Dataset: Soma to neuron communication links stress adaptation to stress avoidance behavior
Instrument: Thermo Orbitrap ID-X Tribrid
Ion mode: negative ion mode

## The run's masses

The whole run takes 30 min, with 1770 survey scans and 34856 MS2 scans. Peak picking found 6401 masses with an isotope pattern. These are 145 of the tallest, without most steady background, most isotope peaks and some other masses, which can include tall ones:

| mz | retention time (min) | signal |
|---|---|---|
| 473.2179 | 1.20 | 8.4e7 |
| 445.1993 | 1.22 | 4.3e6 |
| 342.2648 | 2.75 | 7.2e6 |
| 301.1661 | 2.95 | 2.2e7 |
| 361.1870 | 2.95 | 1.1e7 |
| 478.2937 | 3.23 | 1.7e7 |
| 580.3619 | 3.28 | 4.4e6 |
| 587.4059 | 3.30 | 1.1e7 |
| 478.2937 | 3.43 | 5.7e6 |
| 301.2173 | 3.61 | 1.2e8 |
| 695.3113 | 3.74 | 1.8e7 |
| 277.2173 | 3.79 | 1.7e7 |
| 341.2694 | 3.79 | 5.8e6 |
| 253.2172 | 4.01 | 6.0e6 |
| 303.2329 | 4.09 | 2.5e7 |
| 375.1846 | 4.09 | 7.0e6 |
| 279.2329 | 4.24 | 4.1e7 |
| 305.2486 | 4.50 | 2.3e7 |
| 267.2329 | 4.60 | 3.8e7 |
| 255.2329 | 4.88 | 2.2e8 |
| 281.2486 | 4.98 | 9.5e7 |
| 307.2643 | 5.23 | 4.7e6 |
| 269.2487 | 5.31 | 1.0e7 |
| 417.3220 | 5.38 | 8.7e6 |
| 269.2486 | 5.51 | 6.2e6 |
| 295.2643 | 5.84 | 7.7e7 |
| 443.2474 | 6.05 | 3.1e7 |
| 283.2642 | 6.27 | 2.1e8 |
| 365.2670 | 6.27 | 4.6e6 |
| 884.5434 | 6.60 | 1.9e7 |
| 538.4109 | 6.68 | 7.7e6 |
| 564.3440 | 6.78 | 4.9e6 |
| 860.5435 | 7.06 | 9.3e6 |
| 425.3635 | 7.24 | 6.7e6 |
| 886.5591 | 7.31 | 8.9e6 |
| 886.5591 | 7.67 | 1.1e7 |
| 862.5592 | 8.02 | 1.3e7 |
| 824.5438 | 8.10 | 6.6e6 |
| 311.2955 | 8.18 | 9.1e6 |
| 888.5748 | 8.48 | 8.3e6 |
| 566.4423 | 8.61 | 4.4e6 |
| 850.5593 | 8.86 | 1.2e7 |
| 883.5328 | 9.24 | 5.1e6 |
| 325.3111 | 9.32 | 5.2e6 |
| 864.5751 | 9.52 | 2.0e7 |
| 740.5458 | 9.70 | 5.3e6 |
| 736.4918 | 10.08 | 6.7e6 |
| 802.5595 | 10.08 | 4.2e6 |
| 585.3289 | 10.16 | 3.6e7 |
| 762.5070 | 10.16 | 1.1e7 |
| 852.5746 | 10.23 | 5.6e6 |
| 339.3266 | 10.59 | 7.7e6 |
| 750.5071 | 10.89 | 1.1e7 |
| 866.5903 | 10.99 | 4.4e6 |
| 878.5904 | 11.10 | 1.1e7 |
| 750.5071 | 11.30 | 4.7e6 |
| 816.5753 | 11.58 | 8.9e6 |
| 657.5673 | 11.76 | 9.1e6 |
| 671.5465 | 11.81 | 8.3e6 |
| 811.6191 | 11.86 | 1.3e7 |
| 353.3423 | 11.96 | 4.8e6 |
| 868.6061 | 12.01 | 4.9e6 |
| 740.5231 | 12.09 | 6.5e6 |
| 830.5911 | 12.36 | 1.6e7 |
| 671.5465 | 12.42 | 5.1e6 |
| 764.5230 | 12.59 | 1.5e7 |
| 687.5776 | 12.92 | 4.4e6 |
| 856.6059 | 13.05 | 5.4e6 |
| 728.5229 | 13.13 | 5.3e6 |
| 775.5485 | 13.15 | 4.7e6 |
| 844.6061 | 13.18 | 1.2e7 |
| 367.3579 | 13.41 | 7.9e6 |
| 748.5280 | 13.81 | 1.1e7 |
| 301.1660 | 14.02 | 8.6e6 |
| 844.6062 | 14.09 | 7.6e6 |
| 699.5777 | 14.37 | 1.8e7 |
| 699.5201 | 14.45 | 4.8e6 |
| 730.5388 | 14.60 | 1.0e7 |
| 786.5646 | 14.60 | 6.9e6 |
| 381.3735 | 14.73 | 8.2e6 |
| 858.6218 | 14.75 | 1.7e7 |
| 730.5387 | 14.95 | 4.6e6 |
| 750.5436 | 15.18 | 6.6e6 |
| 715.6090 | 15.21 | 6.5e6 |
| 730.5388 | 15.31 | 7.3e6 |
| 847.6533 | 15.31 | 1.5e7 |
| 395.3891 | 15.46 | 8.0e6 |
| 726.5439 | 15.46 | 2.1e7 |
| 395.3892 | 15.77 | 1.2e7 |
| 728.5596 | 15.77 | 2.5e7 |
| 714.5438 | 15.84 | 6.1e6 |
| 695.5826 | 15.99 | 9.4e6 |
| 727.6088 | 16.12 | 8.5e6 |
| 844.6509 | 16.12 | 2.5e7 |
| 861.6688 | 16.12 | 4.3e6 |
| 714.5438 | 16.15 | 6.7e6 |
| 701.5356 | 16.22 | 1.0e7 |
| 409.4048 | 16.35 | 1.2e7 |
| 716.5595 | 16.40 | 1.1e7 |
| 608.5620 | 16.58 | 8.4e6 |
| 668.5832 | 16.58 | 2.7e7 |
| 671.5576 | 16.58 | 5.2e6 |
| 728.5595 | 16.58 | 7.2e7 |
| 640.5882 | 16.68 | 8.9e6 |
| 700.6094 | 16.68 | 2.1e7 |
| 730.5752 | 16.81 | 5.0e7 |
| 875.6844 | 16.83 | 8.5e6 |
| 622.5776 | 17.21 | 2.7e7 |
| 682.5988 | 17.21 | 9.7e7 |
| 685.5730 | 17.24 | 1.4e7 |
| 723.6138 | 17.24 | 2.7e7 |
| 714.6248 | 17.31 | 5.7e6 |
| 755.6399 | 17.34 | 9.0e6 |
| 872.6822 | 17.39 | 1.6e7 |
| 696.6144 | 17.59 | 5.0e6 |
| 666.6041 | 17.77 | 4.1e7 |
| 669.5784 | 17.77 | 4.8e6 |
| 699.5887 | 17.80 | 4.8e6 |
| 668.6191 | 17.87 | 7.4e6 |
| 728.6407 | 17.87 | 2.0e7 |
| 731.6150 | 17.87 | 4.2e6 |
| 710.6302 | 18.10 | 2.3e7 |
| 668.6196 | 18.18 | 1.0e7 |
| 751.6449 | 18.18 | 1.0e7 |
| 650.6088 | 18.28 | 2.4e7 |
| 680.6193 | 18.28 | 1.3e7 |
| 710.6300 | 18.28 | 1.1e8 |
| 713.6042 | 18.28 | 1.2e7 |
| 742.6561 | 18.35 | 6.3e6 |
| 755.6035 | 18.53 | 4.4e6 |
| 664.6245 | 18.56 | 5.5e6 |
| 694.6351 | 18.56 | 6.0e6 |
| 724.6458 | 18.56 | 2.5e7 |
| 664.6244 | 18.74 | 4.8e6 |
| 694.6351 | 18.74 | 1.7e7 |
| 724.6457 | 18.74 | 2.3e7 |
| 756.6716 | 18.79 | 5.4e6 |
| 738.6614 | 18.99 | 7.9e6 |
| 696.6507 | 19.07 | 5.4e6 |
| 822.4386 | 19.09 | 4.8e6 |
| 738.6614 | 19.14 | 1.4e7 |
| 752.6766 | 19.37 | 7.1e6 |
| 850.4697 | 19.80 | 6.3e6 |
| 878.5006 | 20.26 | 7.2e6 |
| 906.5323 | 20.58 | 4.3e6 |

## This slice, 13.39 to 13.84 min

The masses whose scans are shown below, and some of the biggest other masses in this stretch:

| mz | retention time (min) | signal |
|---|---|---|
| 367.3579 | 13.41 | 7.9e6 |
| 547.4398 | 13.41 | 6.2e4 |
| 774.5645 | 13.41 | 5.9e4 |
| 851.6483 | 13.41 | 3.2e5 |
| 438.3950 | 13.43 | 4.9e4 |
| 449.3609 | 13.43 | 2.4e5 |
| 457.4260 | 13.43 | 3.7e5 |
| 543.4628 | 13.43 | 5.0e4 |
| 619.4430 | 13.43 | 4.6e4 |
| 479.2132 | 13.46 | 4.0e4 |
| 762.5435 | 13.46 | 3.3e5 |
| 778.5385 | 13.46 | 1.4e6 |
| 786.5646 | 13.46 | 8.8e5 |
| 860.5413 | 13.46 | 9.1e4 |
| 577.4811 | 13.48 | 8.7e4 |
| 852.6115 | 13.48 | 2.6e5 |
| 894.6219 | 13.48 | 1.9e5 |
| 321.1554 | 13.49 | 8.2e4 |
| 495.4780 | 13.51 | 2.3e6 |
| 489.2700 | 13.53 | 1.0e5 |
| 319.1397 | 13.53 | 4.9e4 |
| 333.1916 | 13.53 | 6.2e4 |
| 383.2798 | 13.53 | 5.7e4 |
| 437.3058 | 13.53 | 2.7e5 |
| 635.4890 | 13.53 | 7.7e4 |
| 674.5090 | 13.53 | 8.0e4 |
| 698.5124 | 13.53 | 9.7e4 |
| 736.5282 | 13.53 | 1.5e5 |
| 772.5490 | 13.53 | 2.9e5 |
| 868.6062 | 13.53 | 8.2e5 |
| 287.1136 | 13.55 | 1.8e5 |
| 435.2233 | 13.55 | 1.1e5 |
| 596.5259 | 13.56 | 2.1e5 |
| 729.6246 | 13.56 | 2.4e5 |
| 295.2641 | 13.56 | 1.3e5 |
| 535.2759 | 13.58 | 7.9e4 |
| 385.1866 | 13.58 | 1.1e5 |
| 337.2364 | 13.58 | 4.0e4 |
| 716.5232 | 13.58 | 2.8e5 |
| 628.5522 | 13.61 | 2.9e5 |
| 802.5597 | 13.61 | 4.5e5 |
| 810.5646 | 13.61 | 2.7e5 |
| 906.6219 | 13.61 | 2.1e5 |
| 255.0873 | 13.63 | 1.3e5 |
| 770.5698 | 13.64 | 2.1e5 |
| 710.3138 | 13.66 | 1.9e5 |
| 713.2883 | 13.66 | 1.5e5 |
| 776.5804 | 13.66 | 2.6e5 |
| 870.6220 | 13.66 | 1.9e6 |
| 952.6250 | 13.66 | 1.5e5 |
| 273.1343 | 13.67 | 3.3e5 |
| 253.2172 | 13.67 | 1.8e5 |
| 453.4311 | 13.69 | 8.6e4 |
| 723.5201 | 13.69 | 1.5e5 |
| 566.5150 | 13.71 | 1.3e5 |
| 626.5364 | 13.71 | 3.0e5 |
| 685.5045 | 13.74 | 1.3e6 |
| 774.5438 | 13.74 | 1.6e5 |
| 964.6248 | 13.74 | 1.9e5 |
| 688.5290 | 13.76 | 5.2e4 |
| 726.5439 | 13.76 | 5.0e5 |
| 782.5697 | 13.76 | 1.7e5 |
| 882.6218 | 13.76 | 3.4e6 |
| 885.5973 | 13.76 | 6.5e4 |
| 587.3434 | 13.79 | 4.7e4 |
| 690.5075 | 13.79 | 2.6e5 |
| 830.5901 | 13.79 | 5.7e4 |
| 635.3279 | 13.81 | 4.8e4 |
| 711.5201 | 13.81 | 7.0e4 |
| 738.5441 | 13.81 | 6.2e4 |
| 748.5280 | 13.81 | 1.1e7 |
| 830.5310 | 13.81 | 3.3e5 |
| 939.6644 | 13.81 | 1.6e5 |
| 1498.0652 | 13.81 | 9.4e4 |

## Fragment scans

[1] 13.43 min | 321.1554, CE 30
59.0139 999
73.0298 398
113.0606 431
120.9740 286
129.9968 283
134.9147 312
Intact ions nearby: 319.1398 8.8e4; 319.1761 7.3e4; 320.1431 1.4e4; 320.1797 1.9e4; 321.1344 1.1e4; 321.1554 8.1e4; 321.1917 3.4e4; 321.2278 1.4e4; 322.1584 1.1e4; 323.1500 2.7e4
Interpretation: Tentative composition C14H25O8-.
Fragment ions:
  m/z 113.0606 C6H9O2-
  m/z 73.0298 C3H5O2-
  m/z 59.0139 C2H3O2-

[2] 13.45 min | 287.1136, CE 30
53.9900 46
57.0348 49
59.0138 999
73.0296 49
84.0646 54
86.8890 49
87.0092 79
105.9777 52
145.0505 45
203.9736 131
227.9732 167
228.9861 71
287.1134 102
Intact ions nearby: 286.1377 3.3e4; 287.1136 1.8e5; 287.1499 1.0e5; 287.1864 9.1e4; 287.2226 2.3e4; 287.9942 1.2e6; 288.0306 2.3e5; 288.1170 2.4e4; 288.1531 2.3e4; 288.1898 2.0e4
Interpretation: Tentative composition C13H19O7-. The spectrum may be mixed.
Fragment ions:
  m/z 287.1134 C13H19O7- (precursor)
  m/z 145.0505 C6H9O4-
  m/z 87.0092 C3H3O3-
  m/z 73.0296 C3H5O2-
  m/z 59.0138 C2H3O2-
  m/z 57.0348 C3H5O-

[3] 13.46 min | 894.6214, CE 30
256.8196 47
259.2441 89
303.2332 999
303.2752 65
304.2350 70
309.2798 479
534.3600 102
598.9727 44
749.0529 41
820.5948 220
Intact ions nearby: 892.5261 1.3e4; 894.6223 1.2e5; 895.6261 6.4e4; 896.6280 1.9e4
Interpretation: Likely formula C48H86NO8P ([M+CH3COO]-, ion C50H89NO10P-). Likely class: Glycerophospholipids.
Fragment ions:
  m/z 309.2798 C20H37O2-
  m/z 303.2332 C20H31O2-
  m/z 259.2441 C19H31-

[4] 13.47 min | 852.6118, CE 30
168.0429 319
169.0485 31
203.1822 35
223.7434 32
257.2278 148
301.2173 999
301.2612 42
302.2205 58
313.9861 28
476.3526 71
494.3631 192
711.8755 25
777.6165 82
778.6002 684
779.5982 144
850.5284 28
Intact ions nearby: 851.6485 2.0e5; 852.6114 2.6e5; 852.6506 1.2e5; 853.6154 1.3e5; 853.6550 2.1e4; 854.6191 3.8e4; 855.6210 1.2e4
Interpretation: Tentative composition C48H87NO9P-.
Fragment ions:
  m/z 779.5982 C46H84O7P- (C2H3NO2 lost)
  m/z 777.6165 C47H86O6P- (CHNO3 lost)
  m/z 301.2173 C20H29O2-
  m/z 257.2278 C19H29-
  m/z 168.0429 C4H11NO4P-

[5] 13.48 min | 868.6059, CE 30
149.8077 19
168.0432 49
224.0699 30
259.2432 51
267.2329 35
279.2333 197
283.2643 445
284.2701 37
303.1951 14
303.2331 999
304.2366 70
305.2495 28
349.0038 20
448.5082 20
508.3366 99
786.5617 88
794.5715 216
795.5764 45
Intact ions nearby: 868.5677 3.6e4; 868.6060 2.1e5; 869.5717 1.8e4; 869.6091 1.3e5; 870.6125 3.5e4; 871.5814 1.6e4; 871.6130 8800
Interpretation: Lipid: PC 18:0_20:4 (C46H84NO8P, [M+CH3COO]-).
Fragment ions:
  m/z 794.5715 C45H81NO8P- (C3H6O2 lost)
  m/z 303.2331 C20H31O2-
  m/z 283.2643 C18H35O2-
  m/z 279.2333 C18H31O2-
  m/z 259.2432 C19H31-
  m/z 168.0432 C4H11NO4P-

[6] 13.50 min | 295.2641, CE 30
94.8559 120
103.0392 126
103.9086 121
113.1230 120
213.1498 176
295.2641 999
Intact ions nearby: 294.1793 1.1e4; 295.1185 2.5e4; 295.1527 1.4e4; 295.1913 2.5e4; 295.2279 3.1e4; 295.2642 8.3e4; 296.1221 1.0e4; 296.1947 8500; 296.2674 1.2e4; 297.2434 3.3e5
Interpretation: Composition C19H35O2-; not identified further. A better scan would help confirm this. The spectrum may be mixed.

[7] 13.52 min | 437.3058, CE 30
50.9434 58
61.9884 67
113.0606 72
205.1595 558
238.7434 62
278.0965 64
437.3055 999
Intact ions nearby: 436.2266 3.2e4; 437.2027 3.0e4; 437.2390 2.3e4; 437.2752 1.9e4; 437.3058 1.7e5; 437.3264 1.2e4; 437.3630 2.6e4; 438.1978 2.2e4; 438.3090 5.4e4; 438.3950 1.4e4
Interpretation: Tentative composition C29H41O3-.
Fragment ions:
  m/z 437.3055 C29H41O3- (precursor)
  m/z 205.1595 C14H21O-
  m/z 113.0606 C6H9O2-

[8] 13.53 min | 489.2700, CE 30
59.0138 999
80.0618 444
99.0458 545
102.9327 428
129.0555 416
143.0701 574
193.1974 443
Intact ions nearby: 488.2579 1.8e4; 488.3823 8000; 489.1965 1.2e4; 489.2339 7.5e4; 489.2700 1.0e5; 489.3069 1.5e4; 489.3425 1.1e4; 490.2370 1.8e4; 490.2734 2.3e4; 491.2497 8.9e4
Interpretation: Tentative composition C24H41O10-. This ion alone may not settle the call. The spectrum may be mixed.
Fragment ions:
  m/z 129.0555 C6H9O3-
  m/z 99.0458 C5H7O2-
  m/z 59.0138 C2H3O2-

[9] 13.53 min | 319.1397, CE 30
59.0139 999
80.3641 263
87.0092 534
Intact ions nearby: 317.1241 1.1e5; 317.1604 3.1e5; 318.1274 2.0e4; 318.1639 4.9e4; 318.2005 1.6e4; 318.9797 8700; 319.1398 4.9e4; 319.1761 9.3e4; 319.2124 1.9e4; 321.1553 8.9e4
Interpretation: Tentative composition C14H23O8-. The spectrum may be mixed.
Fragment ions:
  m/z 87.0092 C3H3O3-
  m/z 59.0139 C2H3O2-

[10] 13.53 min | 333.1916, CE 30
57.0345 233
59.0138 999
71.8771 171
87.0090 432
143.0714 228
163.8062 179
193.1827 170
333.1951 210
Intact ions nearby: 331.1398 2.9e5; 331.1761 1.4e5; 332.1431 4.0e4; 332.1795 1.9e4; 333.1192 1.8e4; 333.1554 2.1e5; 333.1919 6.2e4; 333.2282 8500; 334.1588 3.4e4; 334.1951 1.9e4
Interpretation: Tentative composition C16H29O7-. The spectrum may be mixed.
Fragment ions:
  m/z 333.1951 C16H29O7- (precursor)
  m/z 143.0714 C7H11O3-
  m/z 87.0090 C3H3O3-
  m/z 59.0138 C2H3O2-
  m/z 57.0345 C3H5O-

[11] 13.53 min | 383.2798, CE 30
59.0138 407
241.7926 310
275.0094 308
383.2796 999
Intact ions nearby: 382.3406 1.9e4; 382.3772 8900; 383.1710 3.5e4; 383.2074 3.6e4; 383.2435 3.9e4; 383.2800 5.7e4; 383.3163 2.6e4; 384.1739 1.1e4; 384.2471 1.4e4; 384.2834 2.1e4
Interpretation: Tentative composition C22H39O5-. The spectrum may be mixed.

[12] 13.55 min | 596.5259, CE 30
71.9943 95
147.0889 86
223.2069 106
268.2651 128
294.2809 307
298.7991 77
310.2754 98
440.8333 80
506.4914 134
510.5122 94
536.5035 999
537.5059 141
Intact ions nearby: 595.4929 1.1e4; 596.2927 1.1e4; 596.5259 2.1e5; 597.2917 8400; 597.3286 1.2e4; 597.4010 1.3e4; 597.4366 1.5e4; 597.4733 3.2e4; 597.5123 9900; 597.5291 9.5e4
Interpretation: Likely formula C34H67NO3 ([M+CH3COO]-, ion C36H70NO5-). Likely class: Sphingolipids.
Fragment ions:
  m/z 536.5035 C34H66NO3- (C2H4O2 lost)
  m/z 310.2754 C19H36NO2-
  m/z 294.2809 C19H36NO-
  m/z 268.2651 C17H34NO-
  m/z 223.2069 C15H27O-

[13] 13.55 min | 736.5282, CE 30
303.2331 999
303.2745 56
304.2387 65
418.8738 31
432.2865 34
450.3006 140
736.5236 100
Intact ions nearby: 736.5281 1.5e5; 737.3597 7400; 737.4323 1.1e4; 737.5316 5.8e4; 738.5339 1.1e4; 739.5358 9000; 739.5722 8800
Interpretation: Likely formula C42H76NO7P ([M-H]-, ion C42H75NO7P-). Likely class: Glycerophospholipids.
Fragment ions:
  m/z 736.5236 C42H75NO7P- (precursor)
  m/z 303.2331 C20H31O2-

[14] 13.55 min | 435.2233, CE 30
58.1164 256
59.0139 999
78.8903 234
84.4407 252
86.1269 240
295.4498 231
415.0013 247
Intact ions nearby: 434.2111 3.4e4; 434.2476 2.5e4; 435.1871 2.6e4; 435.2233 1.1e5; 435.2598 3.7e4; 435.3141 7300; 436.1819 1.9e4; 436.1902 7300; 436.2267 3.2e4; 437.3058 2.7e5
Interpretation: Tentative composition C20H35O10-. Some main peaks are unassigned, so the spectrum may be mixed.

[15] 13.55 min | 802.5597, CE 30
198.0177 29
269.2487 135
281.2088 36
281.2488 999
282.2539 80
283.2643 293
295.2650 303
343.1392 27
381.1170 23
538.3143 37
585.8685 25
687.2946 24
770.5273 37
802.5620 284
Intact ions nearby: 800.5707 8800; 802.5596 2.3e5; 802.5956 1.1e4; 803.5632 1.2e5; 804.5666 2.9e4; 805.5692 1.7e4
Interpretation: Tentative composition C43H81NO10P-.
Possible structures for C43H82NO10P [M-H]- (probability):
  CCCCCCCCC=CCCCCCCCC(=O)OC(COC(=O)CCCCCCCCCCCCCCCCC)COP(=O)(O)OCCNCC(=O)O, p=0.07
  CCCCCCCCC=CCCCCCCCC(=O)OCC(COP(=O)(O)OCC(N)(CO)CO)OC(=O)CCCCCCCC=CCCCCCCCC, p=0.05
  not listed, p=0.88
Fragment ions:
  m/z 802.5620 C43H81NO10P- (precursor)
  m/z 295.2650 C19H35O2-
  m/z 283.2643 C18H35O2-
  m/z 281.2488 C18H33O2-
  m/z 269.2487 C17H33O2-

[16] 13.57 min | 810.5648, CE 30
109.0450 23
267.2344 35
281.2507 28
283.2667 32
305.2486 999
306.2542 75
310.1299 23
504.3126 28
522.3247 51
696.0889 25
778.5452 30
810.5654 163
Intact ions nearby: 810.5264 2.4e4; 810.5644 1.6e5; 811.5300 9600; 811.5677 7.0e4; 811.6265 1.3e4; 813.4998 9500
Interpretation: Likely formula C45H82NO9P ([M-H]-, ion C45H81NO9P-). A better scan would help confirm this.
Fragment ions:
  m/z 810.5654 C45H81NO9P- (precursor)
  m/z 305.2486 C20H33O2-

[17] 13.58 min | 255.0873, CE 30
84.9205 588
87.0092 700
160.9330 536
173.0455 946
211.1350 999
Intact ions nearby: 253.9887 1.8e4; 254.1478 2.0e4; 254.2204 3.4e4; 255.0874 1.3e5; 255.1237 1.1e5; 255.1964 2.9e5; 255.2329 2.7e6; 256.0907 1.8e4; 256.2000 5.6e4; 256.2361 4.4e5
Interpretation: Composition C12H15O6-; not identified further. A better scan would help confirm this. The spectrum may be mixed.

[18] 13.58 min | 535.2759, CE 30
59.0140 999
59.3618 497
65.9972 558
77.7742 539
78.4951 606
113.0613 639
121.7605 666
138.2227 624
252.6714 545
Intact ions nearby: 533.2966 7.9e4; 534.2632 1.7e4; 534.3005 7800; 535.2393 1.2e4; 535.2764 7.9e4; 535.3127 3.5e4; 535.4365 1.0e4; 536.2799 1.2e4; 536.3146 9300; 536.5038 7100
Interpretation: Tentative composition C25H43O12-. This ion alone may not settle the call. Some main peaks are unassigned, so the spectrum may be mixed.

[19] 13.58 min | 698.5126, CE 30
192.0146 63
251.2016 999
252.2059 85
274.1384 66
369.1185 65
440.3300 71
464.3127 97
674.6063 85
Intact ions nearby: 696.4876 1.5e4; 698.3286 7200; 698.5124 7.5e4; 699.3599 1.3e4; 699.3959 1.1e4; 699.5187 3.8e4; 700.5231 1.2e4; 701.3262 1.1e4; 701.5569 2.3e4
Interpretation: Probably PE O-34:3, C39H74NO7P, as [M-H]-.
Fragment ions:
  m/z 440.3300 C25H47NO3P-
  m/z 251.2016 C16H27O2-

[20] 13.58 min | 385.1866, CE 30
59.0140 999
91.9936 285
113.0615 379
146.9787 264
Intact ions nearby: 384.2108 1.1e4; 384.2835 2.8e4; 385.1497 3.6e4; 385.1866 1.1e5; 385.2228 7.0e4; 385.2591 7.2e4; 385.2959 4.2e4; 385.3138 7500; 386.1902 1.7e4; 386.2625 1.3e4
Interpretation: Tentative composition C19H29O8-. The spectrum may be mixed.
Fragment ions:
  m/z 113.0615 C6H9O2-
  m/z 59.0140 C2H3O2-

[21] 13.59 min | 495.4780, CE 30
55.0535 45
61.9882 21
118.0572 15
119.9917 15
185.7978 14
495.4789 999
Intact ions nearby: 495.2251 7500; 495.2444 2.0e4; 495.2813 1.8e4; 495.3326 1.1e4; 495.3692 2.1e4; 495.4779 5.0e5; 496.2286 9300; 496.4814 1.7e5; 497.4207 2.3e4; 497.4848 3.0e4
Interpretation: Tentative composition C32H63O3-. A better scan would help confirm this.

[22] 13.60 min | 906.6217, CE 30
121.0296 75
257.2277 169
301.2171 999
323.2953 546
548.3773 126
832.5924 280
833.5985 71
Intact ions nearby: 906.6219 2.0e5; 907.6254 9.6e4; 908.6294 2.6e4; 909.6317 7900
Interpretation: Likely formula C49H86NO8P ([M+CH3COO]-, ion C51H89NO10P-). Likely class: Glycerophospholipids.
Fragment ions:
  m/z 323.2953 C21H39O2-
  m/z 301.2171 C20H29O2-
  m/z 257.2277 C19H29-
  m/z 121.0296 C7H5O2-

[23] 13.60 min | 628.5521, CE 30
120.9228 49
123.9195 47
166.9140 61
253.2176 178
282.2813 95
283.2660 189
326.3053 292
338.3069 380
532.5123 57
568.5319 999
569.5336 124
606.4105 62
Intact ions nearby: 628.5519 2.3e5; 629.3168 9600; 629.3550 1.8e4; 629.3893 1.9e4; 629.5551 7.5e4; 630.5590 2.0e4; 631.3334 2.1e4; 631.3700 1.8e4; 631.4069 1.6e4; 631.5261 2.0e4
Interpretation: Likely formula C35H71NO4 ([M+CH3COO]-, ion C37H74NO6-).
Fragment ions:
  m/z 568.5319 C35H70NO4- (C2H4O2 lost)
  m/z 338.3069 C21H40NO2-
  m/z 253.2176 C16H29O2-

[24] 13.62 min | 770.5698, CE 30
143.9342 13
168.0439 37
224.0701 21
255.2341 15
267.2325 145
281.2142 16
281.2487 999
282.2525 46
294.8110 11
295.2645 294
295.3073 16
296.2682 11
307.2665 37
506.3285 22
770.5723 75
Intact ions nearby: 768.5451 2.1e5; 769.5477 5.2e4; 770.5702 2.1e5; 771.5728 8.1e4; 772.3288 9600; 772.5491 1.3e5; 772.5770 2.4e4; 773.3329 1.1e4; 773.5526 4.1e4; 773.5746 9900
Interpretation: Likely formula C43H82NO8P ([M-H]-, ion C43H81NO8P-).
Fragment ions:
  m/z 770.5723 C43H81NO8P- (precursor)
  m/z 295.2645 C19H35O2-
  m/z 281.2487 C18H33O2-
  m/z 267.2325 C17H31O2-

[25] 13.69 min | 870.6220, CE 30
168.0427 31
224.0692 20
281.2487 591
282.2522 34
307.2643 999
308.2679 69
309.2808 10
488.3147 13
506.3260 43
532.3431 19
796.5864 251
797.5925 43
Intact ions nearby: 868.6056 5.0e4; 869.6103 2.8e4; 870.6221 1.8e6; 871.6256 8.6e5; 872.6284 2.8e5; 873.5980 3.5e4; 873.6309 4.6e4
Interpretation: Lipid: PC 18:1_20:2 (C46H86NO8P, [M+CH3COO]-).
Fragment ions:
  m/z 796.5864 C45H83NO8P- (C3H6O2 lost)
  m/z 506.3260 C25H49NO7P-
  m/z 307.2643 C20H35O2-
  m/z 281.2487 C18H33O2-

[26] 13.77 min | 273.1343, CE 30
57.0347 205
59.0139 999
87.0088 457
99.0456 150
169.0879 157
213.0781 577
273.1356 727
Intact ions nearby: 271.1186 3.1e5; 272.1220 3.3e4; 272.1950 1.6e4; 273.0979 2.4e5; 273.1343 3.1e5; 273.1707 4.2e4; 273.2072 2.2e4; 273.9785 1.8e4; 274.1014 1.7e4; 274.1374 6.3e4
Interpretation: Composition C13H21O6-; not identified further.
Fragment ions:
  m/z 273.1356 C13H21O6- (precursor)
  m/z 169.0879 C9H13O3-
  m/z 99.0456 C5H7O2-
  m/z 87.0088 C3H3O3-
  m/z 59.0139 C2H3O2-
  m/z 57.0347 C3H5O-

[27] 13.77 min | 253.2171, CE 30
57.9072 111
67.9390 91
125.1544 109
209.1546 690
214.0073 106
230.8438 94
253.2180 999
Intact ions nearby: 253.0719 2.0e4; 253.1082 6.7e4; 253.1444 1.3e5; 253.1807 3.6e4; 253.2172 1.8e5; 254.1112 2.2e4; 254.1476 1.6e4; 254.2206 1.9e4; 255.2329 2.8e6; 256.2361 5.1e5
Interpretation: Composition C16H29O2-; not identified further. May be an in-source fragment.
Fragment ions:
  m/z 253.2180 C16H29O2- (precursor)
  m/z 209.1546 C13H21O2- (C3H8 lost)

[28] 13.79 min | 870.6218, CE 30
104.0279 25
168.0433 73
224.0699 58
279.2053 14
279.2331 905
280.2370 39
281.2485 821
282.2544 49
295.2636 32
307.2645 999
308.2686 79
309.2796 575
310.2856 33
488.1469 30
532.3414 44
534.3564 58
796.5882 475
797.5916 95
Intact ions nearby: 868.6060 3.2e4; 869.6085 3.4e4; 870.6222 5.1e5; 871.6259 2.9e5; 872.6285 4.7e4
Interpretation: PC 38:3, C46H86NO8P, [M+CH3COO]-; phosphatidylcholine by its class-specific fragments.
Fragment ions:
  m/z 796.5882 C45H83NO8P- (C3H6O2 lost)
  m/z 534.3564 C27H53NO7P-
  m/z 532.3414 C27H51NO7P-
  m/z 309.2796 C20H37O2-
  m/z 307.2645 C20H35O2-
  m/z 281.2485 C18H33O2-
  m/z 279.2331 C18H31O2-
  m/z 224.0699 C7H15NO5P-
  m/z 168.0433 C4H11NO4P-

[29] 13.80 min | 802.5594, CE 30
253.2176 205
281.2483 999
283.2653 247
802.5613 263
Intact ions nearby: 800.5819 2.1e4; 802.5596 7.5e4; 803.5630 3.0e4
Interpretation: Composition C43H81NO10P-; not identified further. Likely class: Glycerophospholipids.
Fragment ions:
  m/z 802.5613 C43H81NO10P- (precursor)
  m/z 283.2653 C18H35O2-
  m/z 281.2483 C18H33O2-
  m/z 253.2176 C16H29O2-

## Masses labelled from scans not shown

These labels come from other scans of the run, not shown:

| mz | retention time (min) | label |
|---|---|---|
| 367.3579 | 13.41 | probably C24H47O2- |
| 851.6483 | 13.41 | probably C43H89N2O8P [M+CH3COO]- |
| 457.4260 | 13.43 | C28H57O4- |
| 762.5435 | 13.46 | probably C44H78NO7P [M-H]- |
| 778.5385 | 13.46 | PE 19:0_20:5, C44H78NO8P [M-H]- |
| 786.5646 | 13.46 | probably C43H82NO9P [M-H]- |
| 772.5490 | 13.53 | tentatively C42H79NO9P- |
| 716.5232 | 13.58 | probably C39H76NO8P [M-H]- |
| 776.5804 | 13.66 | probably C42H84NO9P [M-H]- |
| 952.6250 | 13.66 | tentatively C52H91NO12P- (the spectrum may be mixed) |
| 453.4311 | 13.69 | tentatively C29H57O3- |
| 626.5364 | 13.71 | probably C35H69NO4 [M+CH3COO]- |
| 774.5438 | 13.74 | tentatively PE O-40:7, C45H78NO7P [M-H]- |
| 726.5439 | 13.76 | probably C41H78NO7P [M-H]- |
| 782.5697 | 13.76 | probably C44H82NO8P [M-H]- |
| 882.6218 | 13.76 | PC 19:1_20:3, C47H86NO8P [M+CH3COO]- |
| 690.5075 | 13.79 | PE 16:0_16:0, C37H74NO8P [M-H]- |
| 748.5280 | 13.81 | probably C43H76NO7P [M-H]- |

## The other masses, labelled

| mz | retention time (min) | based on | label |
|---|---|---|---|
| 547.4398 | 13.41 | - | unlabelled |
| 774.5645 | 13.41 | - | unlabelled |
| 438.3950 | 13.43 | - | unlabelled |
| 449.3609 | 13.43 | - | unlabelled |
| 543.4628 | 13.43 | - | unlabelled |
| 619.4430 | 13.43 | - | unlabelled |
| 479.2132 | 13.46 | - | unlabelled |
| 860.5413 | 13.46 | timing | probably [M-H+CH3COONa]- of the molecule that gives 778.5385 (PE 19:0_20:5) |
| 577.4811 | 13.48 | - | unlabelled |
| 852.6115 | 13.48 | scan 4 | tentatively C48H87NO9P- |
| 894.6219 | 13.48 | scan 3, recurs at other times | probably C48H86NO8P [M+CH3COO]- (perhaps background, or a peak's tail) |
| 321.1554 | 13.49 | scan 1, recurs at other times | tentatively C14H25O8- (perhaps background, or a peak's tail) |
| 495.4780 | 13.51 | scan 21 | tentatively C32H63O3- |
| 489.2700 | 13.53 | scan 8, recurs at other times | tentatively C24H41O10- (the spectrum may be mixed) (perhaps background, or a peak's tail) |
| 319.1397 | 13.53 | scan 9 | tentatively C14H23O8- (the spectrum may be mixed) |
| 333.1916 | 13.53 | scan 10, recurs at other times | tentatively C16H29O7- (the spectrum may be mixed) (perhaps background, or a peak's tail) |
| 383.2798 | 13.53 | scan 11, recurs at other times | tentatively C22H39O5- (the spectrum may be mixed) (perhaps background, or a peak's tail) |
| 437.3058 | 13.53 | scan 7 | tentatively C29H41O3- |
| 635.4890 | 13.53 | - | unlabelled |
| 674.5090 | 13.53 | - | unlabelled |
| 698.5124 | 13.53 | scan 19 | likely PE O-34:3, C39H74NO7P [M-H]- |
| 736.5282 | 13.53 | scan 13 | probably C42H76NO7P [M-H]- |
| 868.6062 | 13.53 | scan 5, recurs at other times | PC 18:0_20:4, C46H84NO8P [M+CH3COO]- (perhaps background, or a peak's tail) |
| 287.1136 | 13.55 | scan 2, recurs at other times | tentatively C13H19O7- (the spectrum may be mixed) (perhaps background, or a peak's tail) |
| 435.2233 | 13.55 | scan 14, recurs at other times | tentatively C20H35O10- (the spectrum may be mixed) (perhaps background, or a peak's tail) |
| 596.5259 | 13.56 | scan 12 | probably C34H67NO3 [M+CH3COO]- |
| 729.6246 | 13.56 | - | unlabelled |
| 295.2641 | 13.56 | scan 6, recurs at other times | probably C19H35O2- (the spectrum may be mixed) (perhaps background, or a peak's tail) |
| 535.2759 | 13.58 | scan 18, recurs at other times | tentatively C25H43O12- (the spectrum may be mixed) (perhaps background, or a peak's tail) |
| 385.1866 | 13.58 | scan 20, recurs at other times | tentatively C19H29O8- (the spectrum may be mixed) (perhaps background, or a peak's tail) |
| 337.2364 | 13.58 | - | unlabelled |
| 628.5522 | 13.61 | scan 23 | probably C35H71NO4 [M+CH3COO]- |
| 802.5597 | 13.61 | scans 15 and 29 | tentatively C43H81NO10P- |
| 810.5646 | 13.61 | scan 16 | probably C45H82NO9P [M-H]- |
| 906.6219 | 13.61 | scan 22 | probably C49H86NO8P [M+CH3COO]- |
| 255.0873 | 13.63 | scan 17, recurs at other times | probably C12H15O6- (the spectrum may be mixed) (perhaps background, or a peak's tail) |
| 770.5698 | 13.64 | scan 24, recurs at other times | probably C43H82NO8P [M-H]- (perhaps background, or a peak's tail) |
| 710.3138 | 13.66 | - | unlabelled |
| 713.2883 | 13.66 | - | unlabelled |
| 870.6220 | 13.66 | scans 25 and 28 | PC 18:1_20:2, C46H86NO8P [M+CH3COO]- |
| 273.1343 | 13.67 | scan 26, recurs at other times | C13H21O6- (perhaps background, or a peak's tail) |
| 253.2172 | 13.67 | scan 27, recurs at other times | C16H29O2- (perhaps background, or a peak's tail) |
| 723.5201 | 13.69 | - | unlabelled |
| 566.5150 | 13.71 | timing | probably [M-H]- of the molecule that gives 626.5364 (C35H69NO4) |
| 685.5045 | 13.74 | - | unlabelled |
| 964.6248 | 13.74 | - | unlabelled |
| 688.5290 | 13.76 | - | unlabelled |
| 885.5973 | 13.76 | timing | probably [M+NO3]- of the molecule that gives 882.6218 (PC 19:1_20:3) |
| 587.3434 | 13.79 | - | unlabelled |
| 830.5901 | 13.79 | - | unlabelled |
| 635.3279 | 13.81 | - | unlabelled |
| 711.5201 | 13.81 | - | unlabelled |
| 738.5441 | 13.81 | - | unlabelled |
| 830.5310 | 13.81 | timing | probably [M-H+CH3COONa]- of the molecule that gives 748.5280 (C43H76NO7P) |
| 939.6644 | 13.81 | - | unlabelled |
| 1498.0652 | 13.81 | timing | probably [2M-H]- of the molecule that gives 748.5280 (C43H76NO7P) |

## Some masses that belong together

- At 13.46 min, 2 masses probably come from one molecule, PE 19:0_20:5 (C44H78NO8P): 778.5385 [M-H]- and 860.5413 [M-H+CH3COONa]-.
- At 13.71 min, 2 masses probably come from one molecule, C35H69NO4: 626.5364 [M+CH3COO]- and 566.5150 [M-H]-.
- At 13.76 min, 2 masses probably come from one molecule, PC 19:1_20:3 (C47H86NO8P): 882.6218 [M+CH3COO]- and 885.5973 [M+NO3]-.
- At 13.81 min, 3 masses probably come from one molecule, C43H76NO7P: 748.5280 [M-H]-, 830.5310 [M-H+CH3COONa]- and 1498.0652 [2M-H]-.